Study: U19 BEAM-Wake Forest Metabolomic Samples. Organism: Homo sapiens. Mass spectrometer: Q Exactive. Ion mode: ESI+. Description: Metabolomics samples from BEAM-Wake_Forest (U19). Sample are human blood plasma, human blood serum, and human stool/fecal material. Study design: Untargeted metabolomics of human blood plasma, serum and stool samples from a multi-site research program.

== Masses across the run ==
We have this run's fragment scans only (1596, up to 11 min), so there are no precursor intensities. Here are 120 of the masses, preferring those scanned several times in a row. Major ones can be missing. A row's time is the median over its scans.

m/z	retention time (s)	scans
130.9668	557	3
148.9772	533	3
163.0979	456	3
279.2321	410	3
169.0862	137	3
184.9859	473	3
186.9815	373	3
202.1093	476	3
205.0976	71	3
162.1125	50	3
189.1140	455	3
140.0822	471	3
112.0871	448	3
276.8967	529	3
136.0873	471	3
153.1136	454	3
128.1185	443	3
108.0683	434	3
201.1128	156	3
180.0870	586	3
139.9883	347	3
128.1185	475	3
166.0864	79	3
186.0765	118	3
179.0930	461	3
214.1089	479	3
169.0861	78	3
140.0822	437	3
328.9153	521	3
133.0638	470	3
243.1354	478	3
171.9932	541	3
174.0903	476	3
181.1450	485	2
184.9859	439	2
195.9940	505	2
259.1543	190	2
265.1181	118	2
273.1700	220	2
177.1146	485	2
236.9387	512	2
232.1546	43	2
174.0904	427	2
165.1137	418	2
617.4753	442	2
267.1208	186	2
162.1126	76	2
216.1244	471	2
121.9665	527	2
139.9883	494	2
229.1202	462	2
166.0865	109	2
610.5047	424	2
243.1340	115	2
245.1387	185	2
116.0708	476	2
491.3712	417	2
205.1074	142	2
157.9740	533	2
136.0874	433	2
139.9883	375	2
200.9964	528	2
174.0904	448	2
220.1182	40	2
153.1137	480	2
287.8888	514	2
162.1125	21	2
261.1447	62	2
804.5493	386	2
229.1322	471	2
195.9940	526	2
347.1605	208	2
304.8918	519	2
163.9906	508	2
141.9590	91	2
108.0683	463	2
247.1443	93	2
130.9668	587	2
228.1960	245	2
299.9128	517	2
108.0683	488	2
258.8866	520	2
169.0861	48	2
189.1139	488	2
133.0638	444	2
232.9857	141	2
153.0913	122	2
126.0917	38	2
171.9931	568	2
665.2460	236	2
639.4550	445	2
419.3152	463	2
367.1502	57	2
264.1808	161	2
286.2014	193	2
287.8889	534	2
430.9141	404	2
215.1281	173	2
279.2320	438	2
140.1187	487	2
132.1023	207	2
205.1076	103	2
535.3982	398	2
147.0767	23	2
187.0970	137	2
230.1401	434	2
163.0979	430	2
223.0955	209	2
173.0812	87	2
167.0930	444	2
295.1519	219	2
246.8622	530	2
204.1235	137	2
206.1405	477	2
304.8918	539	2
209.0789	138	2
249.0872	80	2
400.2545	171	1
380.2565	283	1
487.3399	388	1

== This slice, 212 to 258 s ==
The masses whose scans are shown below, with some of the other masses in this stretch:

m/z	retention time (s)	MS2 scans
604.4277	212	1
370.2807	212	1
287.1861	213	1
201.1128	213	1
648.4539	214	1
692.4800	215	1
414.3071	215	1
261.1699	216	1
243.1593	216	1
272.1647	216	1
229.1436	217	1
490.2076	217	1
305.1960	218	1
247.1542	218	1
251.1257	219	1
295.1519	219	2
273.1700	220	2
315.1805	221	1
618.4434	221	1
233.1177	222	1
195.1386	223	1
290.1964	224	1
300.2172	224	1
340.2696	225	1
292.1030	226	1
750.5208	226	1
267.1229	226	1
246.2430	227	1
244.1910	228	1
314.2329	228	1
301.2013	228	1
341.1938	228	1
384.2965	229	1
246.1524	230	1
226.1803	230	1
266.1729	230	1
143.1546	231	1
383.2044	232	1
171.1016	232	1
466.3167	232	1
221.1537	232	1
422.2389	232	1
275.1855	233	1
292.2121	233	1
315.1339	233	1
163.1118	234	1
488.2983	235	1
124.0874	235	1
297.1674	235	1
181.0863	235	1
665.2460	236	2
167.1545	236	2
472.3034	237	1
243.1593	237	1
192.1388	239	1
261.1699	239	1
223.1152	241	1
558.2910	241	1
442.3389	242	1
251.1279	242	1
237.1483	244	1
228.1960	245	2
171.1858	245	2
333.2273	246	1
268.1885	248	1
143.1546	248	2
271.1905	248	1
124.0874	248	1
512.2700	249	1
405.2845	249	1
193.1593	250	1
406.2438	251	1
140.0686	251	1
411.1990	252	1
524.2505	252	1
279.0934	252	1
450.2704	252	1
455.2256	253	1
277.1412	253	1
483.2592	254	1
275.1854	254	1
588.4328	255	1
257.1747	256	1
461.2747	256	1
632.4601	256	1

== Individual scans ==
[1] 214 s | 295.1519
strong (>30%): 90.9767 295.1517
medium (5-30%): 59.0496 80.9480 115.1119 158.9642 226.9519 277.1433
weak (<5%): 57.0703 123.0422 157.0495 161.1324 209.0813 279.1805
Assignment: The ion is C14H24NaO5+. This ion alone may not settle the call.

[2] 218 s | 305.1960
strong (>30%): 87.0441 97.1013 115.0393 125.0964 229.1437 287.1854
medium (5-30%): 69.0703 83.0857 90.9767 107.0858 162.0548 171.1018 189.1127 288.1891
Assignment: C15H29O6+; most likely C15H28O6 as [M+H]+. No structure assigned. Class: Fatty Acyls.
Ranked candidates for C15H28O6 [M+H]+:
  0.16 bis(3-hydroxy-2,2-dimethylpropyl) pentanedioate, CC(C)(CO)COC(=O)CCCC(=O)OCC(C)(C)CO
  0.05 O=C(CCCC(=O)OCCCCCO)OCCCCCO (in silico)
  0.79 none of these

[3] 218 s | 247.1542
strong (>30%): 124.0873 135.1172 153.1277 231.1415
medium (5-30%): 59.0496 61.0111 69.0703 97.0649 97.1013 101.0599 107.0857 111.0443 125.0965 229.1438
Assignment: Assigned ions: 153.1277 C10H17O+, 135.1172 C10H15+, 125.0965 C8H13O+, 69.0703 C5H9+. C12H23O5+; most likely C12H22O5 as [M+H]+. No structure assigned.
Ranked candidates for C12H22O5 [M+H]+:
  0.14 9-(3-hydroxypropoxy)-9-oxononanoic acid, O=C(O)CCCCCCCC(=O)OCCCO
  0.86 none of these

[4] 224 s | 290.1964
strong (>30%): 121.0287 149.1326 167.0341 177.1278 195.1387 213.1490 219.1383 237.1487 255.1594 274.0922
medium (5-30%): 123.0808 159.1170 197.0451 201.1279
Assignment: Peaks explained: 237.1487 C14H21O3+, 195.1387 C12H19O2+. C14H28NO5+; most likely C14H24O5 as [M+NH4]+. No structure assigned.
Ranked candidates for C14H24O5 [M+NH4]+:
  0.27 8-[5-(carboxymethyl)oxolan-2-yl]octanoic acid, O=C(O)CCCCCCCC1CCC(CC(=O)O)O1
  0.73 none of these

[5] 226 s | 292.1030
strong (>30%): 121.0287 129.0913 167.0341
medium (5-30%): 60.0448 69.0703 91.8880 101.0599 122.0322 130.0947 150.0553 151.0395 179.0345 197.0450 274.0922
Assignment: Fragments: 129.0913 C7H13O2+, 121.0287 C7H5O2+. The ion is C11H18NO8+.

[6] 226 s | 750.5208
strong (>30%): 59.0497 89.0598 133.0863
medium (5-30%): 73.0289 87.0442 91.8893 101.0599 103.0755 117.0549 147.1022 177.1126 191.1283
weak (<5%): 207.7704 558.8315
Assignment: Low-mass fragments fit 147.1022 C7H15O3+, 133.0863 C6H13O3+, 103.0755 C5H11O2+, 89.0598 C4H9O2+, 59.0497 C3H7O+.

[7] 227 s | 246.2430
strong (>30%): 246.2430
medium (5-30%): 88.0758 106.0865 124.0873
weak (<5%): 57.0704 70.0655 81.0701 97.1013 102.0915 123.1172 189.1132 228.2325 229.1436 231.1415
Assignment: Fragment formulas: 228.2325 C14H30NO+, 81.0701 C6H9+. The ion is C14H32NO2+.

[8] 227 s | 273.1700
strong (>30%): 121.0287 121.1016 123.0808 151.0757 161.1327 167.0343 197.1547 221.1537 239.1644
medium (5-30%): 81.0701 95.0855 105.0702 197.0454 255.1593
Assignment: Comes out with scan 4, and together they fit one molecule, C14H24O5, as [M+NH4]+ there and [M+H]+ here. The ion is then C14H25O5+.

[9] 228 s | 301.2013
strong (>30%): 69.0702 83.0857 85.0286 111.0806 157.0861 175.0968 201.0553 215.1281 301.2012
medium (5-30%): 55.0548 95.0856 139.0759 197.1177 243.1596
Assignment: Peaks explained: 85.0286 C4H5O2+, 83.0857 C6H11+. Tentative composition C16H29O5+.

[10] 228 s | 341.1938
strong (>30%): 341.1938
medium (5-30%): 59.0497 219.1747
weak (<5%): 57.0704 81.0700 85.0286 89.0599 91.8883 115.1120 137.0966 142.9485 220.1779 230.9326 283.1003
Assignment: Peaks explained: 219.1747 C15H23O+, 137.0966 C9H13O+, 115.1120 C7H15O+, 85.0286 C4H5O2+, 81.0700 C6H9+, 59.0497 C3H7O+. C16H30NaO6+; most likely C16H30O6 as [M+Na]+. No structure assigned.

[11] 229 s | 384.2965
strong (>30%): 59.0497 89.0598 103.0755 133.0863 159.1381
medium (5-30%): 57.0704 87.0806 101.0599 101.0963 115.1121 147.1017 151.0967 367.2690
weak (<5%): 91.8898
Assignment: Fragment formulas: 89.0598 C4H9O2+, 59.0497 C3H7O+. C18H42NO7+; most likely C18H38O7 as [M+NH4]+. No structure assigned. Class: Organooxygen compounds.
Ranked candidates for C18H38O7 [M+NH4]+:
  0.07 CCCCOCCCOCCOCCOCCOCCOCCOC (in silico)
  0.06 CCCCCOCCOCCOCCOCCOCCOCCOC
  0.87 none of these

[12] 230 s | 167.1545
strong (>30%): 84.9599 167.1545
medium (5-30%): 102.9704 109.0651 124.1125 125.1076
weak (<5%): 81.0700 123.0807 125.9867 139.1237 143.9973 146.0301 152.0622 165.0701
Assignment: Tentative composition C10H19N2+. The call may need more than this one scan.

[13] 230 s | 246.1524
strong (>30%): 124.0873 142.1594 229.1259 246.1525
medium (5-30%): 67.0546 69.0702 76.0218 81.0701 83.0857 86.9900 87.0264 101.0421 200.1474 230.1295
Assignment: Tentatively 2-octyl-1,3-thiazolidine-4-carboxylic acid, CCCCCCCCC1NC(C(=O)O)CS1 (C12H23NO2S, [M+H]+). Class: Carboxylic acids and derivatives.
Ranked candidates for C12H23NO2S [M+H]+:
  0.67 2-octyl-1,3-thiazolidine-4-carboxylic acid, CCCCCCCCC1NC(C(=O)O)CS1
  0.03 2-heptyl-2-methyl-1,3-thiazolidine-4-carboxylic acid, CCCCCCCC1(C)NC(C(=O)O)CS1
  0.30 none of these

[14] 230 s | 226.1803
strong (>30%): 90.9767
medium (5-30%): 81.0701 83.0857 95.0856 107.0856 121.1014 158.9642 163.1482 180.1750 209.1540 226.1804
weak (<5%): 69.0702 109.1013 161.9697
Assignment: Tentative composition C13H24NO2+. Some main peaks are unassigned, so the spectrum may be mixed.

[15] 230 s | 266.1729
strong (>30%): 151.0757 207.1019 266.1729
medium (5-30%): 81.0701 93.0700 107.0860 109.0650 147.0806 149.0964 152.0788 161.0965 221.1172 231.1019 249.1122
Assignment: The ion is C13H25NNaO3+. This ion alone may not settle the call. Some main peaks are unassigned, so the spectrum may be mixed.

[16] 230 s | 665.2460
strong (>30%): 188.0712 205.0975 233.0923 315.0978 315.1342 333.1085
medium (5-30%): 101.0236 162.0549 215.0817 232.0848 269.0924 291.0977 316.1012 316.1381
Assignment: Formula candidates: C33H37N4O11+ 0.09. Low-mass fragments fit 101.0236 C4H5O3+.

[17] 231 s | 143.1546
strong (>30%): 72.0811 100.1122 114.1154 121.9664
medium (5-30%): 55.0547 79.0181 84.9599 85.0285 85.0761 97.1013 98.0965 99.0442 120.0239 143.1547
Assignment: Assigned ions: 100.1122 C6H14N+, 98.0965 C6H12N+, 97.1013 C7H13+, 85.0761 C4H9N2+, 72.0811 C4H10N+, 55.0547 C4H7+. C8H19N2+; most likely C8H18N2 as [M+H]+. No structure assigned.

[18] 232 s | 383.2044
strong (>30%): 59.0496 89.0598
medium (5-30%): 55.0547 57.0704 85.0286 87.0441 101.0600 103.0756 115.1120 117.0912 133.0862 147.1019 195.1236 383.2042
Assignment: Formula candidates: C18H32NaO7+ 0.20. Low-mass fragments fit 133.0862 C6H13O3+, 115.1120 C7H15O+, 103.0756 C5H11O2+, 89.0598 C4H9O2+, 59.0496 C3H7O+.

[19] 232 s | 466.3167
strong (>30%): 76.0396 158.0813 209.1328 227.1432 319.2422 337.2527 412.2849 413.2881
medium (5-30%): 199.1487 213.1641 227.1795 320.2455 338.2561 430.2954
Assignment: Neutral formula C26H43NO6 ([M+H]+); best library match glycocholic acid, SMILES CC(CCC(O)=NCC(=O)O)C1CCC2C3C(O)CC4CC(O)CCC4(C)C3CC(O)C12C. Class: Lipids and lipid-like molecules > Steroids and steroid derivatives.

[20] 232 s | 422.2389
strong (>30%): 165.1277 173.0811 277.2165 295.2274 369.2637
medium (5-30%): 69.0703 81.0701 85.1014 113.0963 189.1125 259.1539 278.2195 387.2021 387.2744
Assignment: C19H36NO9+; most likely C19H32O9 as [M+NH4]+. No structure assigned. This scan alone may not settle the call.

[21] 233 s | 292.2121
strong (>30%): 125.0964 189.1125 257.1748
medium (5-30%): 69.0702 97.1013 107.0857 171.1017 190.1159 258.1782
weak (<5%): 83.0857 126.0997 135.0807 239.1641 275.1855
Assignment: Tentatively neopentyl glycol azelate, CC(C)(CO)COC(=O)CCCCCCCC(=O)O (C14H26O5, [M+NH4]+). Class: Hydroxy acids and derivatives.
Ranked candidates for C14H26O5 [M+NH4]+:
  0.54 neopentyl glycol azelate, CC(C)(CO)COC(=O)CCCCCCCC(=O)O
  0.04 9-(5-hydroxypentoxy)-9-oxononanoic acid, O=C(O)CCCCCCCC(=O)OCCCCCO
  0.42 none of these

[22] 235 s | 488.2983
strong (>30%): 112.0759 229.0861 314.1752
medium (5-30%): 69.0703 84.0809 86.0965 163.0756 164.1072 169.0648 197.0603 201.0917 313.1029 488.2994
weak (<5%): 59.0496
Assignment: Appears at about the same time as scan 19, and the two masses fit one molecule, C26H43NO6, as [M+H]+ there and [M+Na]+ here. Tentatively glycocholic acid, CC(CCC(=O)NCC(=O)O)C1CCC2C3C(O)CC4CC(O)CCC4(C)C3CC(O)C12C or a related isomer (C26H43NO6, [M+Na]+). Class: Steroids and steroid derivatives. This scan alone may not settle the call.
Ranked candidates for C26H43NO6 [M+Na]+:
  0.20 glycocholic acid, CC(CCC(=O)NCC(=O)O)C1CCC2C3C(O)CC4CC(O)CCC4(C)C3CC(O)C12C
  0.11 CC(CCC(=O)NCC(=O)O)C1CCC2C3(O)CCC4CC(O)CCC4(C)C3CC(O)C12C
  0.11 CC(CCC(=O)NCC(=O)O)C1CCC2C3CC(O)C4CC(O)CCC4(C)C3CC(O)C12C
  0.58 none of these

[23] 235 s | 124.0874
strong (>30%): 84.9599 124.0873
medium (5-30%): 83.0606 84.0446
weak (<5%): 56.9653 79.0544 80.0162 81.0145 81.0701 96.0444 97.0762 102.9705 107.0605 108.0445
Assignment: Tentative composition C6H10N3+. The call may need more than this one scan.

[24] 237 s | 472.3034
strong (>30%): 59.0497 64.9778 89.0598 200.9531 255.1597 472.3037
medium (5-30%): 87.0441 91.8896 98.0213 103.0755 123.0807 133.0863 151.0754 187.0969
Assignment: Glycoursodeoxycholic acid, CC(CCC(=O)NCC(=O)O)C1CCC2C3C(O)CC4CC(O)CCC4(C)C3CCC12C or a close isomer (C26H43NO5, [M+Na]+). Class: Steroids and steroid derivatives. This ion alone may not settle the call.

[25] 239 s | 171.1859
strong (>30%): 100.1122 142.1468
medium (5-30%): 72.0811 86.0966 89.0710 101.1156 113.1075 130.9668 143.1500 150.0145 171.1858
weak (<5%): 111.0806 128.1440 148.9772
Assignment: C10H23N2+; most likely C10H22N2 as [M+H]+. No structure assigned.
Ranked candidates for C10H22N2 [M+H]+:
  0.17 N,N,N',N'-tetraethylethene-1,2-diamine, CCN(C=CN(CC)CC)CC
  0.83 none of these

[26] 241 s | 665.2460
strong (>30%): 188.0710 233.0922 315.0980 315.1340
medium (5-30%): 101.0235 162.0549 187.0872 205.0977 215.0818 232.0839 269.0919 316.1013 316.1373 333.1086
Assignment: Low-mass fragments fit 101.0235 C4H5O3+.

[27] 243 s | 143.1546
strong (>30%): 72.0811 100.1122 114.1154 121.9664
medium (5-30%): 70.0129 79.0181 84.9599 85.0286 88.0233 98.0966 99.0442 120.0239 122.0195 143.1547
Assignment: C8H19N2+; most likely C8H18N2 as [M+H]+. No structure assigned.

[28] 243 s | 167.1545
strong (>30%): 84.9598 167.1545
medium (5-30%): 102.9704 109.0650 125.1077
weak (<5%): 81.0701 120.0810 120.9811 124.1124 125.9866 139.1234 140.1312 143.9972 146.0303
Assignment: Tentative composition C10H19N2+. The call may need more than this one scan. Some main peaks are unassigned, so the spectrum may be mixed.

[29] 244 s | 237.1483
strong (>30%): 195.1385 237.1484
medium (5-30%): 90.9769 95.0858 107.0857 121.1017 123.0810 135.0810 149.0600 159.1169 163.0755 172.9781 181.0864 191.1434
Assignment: C14H21O3+; most likely C14H20O3 as [M+H]+. No structure assigned.
Ranked candidates for C14H20O3 [M+H]+:
  0.24 foedanolide, CCCCC1C(=O)C(C)=C(C)C12CCC(=O)O2
  0.76 none of these

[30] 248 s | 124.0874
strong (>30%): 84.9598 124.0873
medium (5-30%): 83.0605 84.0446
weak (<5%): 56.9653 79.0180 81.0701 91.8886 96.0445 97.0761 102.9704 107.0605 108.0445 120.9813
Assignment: Tentative composition C6H10N3+. The call may need more than this one scan.

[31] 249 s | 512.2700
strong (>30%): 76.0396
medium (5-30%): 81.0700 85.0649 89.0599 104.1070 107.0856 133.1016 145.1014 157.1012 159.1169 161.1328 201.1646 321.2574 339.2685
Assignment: Assigned product ions: 321.2574 C24H33+, 85.0649 C5H9O+, 76.0396 C2H6NO2+. Tentative composition C26H42NO7S+. Class: Steroids and steroid derivatives.
Ranked candidates:
  0.27 CC(CCC(=O)NCC(=O)O)C1CCC2C3CC=C4CC(OS(=O)(=O)O)CCC4(C)C3CCC12C as [M+H]+
  0.05 CC(CCC(=O)NCC(=O)O)C1CCC2C3C(O)CC4CC(OS(=O)(=O)O)CCC4(C)C3CCC12C as [M+H-H2O]+
  0.68 none of these

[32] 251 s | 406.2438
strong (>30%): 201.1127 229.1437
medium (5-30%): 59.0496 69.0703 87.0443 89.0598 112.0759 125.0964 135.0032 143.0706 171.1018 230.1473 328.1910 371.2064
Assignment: Fragments: 229.1437 C12H21O4+, 201.1127 C10H17O4+, 59.0496 C3H7O+. C19H36NO8+; most likely C19H32O8 as [M+NH4]+. No structure assigned. Class: Fatty Acyls.

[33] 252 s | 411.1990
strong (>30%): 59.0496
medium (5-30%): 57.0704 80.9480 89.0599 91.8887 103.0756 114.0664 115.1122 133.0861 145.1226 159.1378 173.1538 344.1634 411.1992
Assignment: Elutes with scan 32, and the two masses fit one molecule, C19H32O8, as [M+NH4]+ there and [M+Na]+ here. The ion is then C19H32NaO8+.

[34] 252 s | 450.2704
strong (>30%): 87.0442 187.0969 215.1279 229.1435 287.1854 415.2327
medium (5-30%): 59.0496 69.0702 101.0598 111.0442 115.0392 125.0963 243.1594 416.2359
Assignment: Peaks explained: 415.2327 C21H35O8+, 287.1854 C15H27O5+, 229.1435 C12H21O4+, 215.1279 C11H19O4+, 187.0969 C9H15O4+, 87.0442 C4H7O2+. C21H40NO9+; most likely C21H36O9 as [M+NH4]+. No structure assigned.

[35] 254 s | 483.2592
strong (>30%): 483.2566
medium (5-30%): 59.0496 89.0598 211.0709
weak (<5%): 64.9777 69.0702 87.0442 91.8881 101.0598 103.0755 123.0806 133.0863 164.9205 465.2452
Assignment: Low-mass fragments fit 133.0863 C6H13O3+, 103.0755 C5H11O2+, 101.0598 C5H9O2+, 89.0598 C4H9O2+, 59.0496 C3H7O+.

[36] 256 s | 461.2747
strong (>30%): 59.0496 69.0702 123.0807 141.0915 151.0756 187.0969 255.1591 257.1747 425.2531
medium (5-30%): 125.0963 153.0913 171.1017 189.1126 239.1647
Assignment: Peaks explained: 257.1747 C14H25O4+, 255.1591 C14H23O4+, 123.0807 C8H11O+. C23H41O9+; most likely C23H40O9 as [M+H]+. No structure assigned.

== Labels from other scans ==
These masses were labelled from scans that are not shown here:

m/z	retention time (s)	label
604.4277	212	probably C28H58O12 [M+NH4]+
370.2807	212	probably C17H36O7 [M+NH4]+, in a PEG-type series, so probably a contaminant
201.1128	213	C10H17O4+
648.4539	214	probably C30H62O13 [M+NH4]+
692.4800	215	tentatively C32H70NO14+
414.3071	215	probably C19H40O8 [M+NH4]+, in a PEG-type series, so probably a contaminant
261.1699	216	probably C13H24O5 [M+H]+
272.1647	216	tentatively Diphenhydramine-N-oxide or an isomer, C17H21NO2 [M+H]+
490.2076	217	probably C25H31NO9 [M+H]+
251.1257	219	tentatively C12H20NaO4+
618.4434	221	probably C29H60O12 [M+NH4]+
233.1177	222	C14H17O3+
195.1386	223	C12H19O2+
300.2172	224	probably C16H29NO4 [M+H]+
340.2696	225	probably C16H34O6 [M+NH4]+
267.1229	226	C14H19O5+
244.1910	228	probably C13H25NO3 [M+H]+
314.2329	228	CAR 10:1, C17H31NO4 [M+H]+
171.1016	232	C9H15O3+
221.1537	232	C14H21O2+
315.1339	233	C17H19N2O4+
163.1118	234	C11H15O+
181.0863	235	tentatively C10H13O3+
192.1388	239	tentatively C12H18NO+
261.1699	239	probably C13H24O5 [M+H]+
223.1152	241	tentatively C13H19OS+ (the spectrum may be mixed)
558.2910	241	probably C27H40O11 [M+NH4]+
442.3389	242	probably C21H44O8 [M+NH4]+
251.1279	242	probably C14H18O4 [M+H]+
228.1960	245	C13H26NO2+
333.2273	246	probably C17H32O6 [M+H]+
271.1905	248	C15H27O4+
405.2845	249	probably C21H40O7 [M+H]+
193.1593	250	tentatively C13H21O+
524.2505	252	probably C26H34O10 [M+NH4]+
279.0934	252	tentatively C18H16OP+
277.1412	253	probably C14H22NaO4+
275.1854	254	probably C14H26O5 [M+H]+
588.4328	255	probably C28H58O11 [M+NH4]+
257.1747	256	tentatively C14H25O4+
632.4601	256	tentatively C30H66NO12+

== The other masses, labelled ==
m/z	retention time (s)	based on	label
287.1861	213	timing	probably [M+H-H2O]+ of the molecule that gives 305.1960 (C15H28O6)
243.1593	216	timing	probably [M+H-H2O]+ of the molecule that gives 261.1699 (C13H24O5)
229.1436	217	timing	probably [M+H-H2O]+ of the molecule that gives 247.1542 (C12H22O5)
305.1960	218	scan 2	probably C15H28O6 [M+H]+
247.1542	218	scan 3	probably C12H22O5 [M+H]+
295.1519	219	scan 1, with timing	probably [M+Na]+ of the molecule that gives 290.1964 (C14H24O5)
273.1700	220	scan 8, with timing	probably [M+H]+ of the molecule that gives 290.1964 (C14H24O5)
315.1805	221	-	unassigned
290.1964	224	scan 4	probably C14H24O5 [M+NH4]+
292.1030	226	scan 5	C11H18NO8+
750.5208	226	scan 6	unassigned
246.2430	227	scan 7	probably C14H32NO2+
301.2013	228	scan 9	tentatively C16H29O5+
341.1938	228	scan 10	probably C16H30O6 [M+Na]+
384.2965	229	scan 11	probably C18H38O7 [M+NH4]+
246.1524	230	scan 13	tentatively 2-octyl-1,3-thiazolidine-4-carboxylic acid, C12H23NO2S [M+H]+
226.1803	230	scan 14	tentatively C13H24NO2+ (the spectrum may be mixed)
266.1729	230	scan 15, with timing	probably [M+Na]+ of the molecule that gives 244.1910 (C13H25NO3)
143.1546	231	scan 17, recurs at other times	probably C8H18N2 [M+H]+ (perhaps background, or a peak's tail)
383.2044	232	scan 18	unassigned
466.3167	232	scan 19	putatively glycocholic acid, C26H43NO6 [M+H]+
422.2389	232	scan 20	probably C19H32O9 [M+NH4]+
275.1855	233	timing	probably [M+H]+ of the molecule that gives 292.2121 (tentatively neopentyl glycol azelate), usually a lab contaminant
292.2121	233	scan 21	tentatively neopentyl glycol azelate, C14H26O5 [M+NH4]+, usually a lab contaminant
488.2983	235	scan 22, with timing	probably [M+Na]+ of the molecule that gives 466.3167 (putatively glycocholic acid)
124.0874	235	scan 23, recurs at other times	tentatively C6H10N3+ (perhaps background, or a peak's tail)
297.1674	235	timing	probably [M+Na]+ of the molecule that gives 292.2121 (tentatively neopentyl glycol azelate), usually a lab contaminant
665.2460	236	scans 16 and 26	unassigned
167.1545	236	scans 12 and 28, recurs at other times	tentatively C10H19N2+ (perhaps background, or a peak's tail)
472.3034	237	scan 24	likely Glycoursodeoxycholic acid or an isomer, C26H43NO5 [M+Na]+
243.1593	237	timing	probably [M+H-H2O]+ of the molecule that gives 261.1699 (C13H24O5)
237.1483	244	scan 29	probably C14H20O3 [M+H]+
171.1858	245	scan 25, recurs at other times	probably C10H22N2 [M+H]+ (perhaps background, or a peak's tail)
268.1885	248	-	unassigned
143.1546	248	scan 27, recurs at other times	probably C8H18N2 [M+H]+ (perhaps background, or a peak's tail)
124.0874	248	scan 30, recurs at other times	tentatively C6H10N3+ (perhaps background, or a peak's tail)
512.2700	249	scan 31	tentatively C26H42NO7S+
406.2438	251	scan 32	probably C19H32O8 [M+NH4]+
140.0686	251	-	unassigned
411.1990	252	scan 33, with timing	probably [M+Na]+ of the molecule that gives 406.2438 (C19H32O8)
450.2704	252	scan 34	probably C21H36O9 [M+NH4]+
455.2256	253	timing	probably [M+Na]+ of the molecule that gives 450.2704 (C21H36O9)
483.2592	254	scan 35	unassigned
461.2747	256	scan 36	probably C23H40O9 [M+H]+

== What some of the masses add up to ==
- At 216 s, 2 masses probably come from one molecule, C13H24O5: 261.1699 [M+H]+ and 243.1593 [M+H-H2O]+.
- At 218 s, 2 masses probably come from one molecule, C15H28O6: 305.1960 [M+H]+ and 287.1861 [M+H-H2O]+.
- At 218 s, 2 masses probably come from one molecule, C12H22O5: 247.1542 [M+H]+ and 229.1436 [M+H-H2O]+.
- At 224 s, 3 masses probably come from one molecule, C14H24O5: 290.1964 [M+NH4]+, 273.1700 [M+H]+ and 295.1519 [M+Na]+.
- At 228 s, 2 masses probably come from one molecule, C13H25NO3: 244.1910 [M+H]+ and 266.1729 [M+Na]+.
- At 232 s, 2 masses probably come from one molecule, putatively glycocholic acid (C26H43NO6): 466.3167 [M+H]+ and 488.2983 [M+Na]+.
- At 233 s, 3 masses probably come from one molecule, tentatively neopentyl glycol azelate (C14H26O5), usually a lab contaminant: 292.2121 [M+NH4]+, 275.1855 [M+H]+ and 297.1674 [M+Na]+.
- At 239 s, 2 masses probably come from one molecule, C13H24O5: 261.1699 [M+H]+ and 243.1593 [M+H-H2O]+.
- At 251 s, 2 masses probably come from one molecule, C19H32O8: 406.2438 [M+NH4]+ and 411.1990 [M+Na]+.
- At 252 s, 2 masses probably come from one molecule, C21H36O9: 450.2704 [M+NH4]+ and 455.2256 [M+Na]+.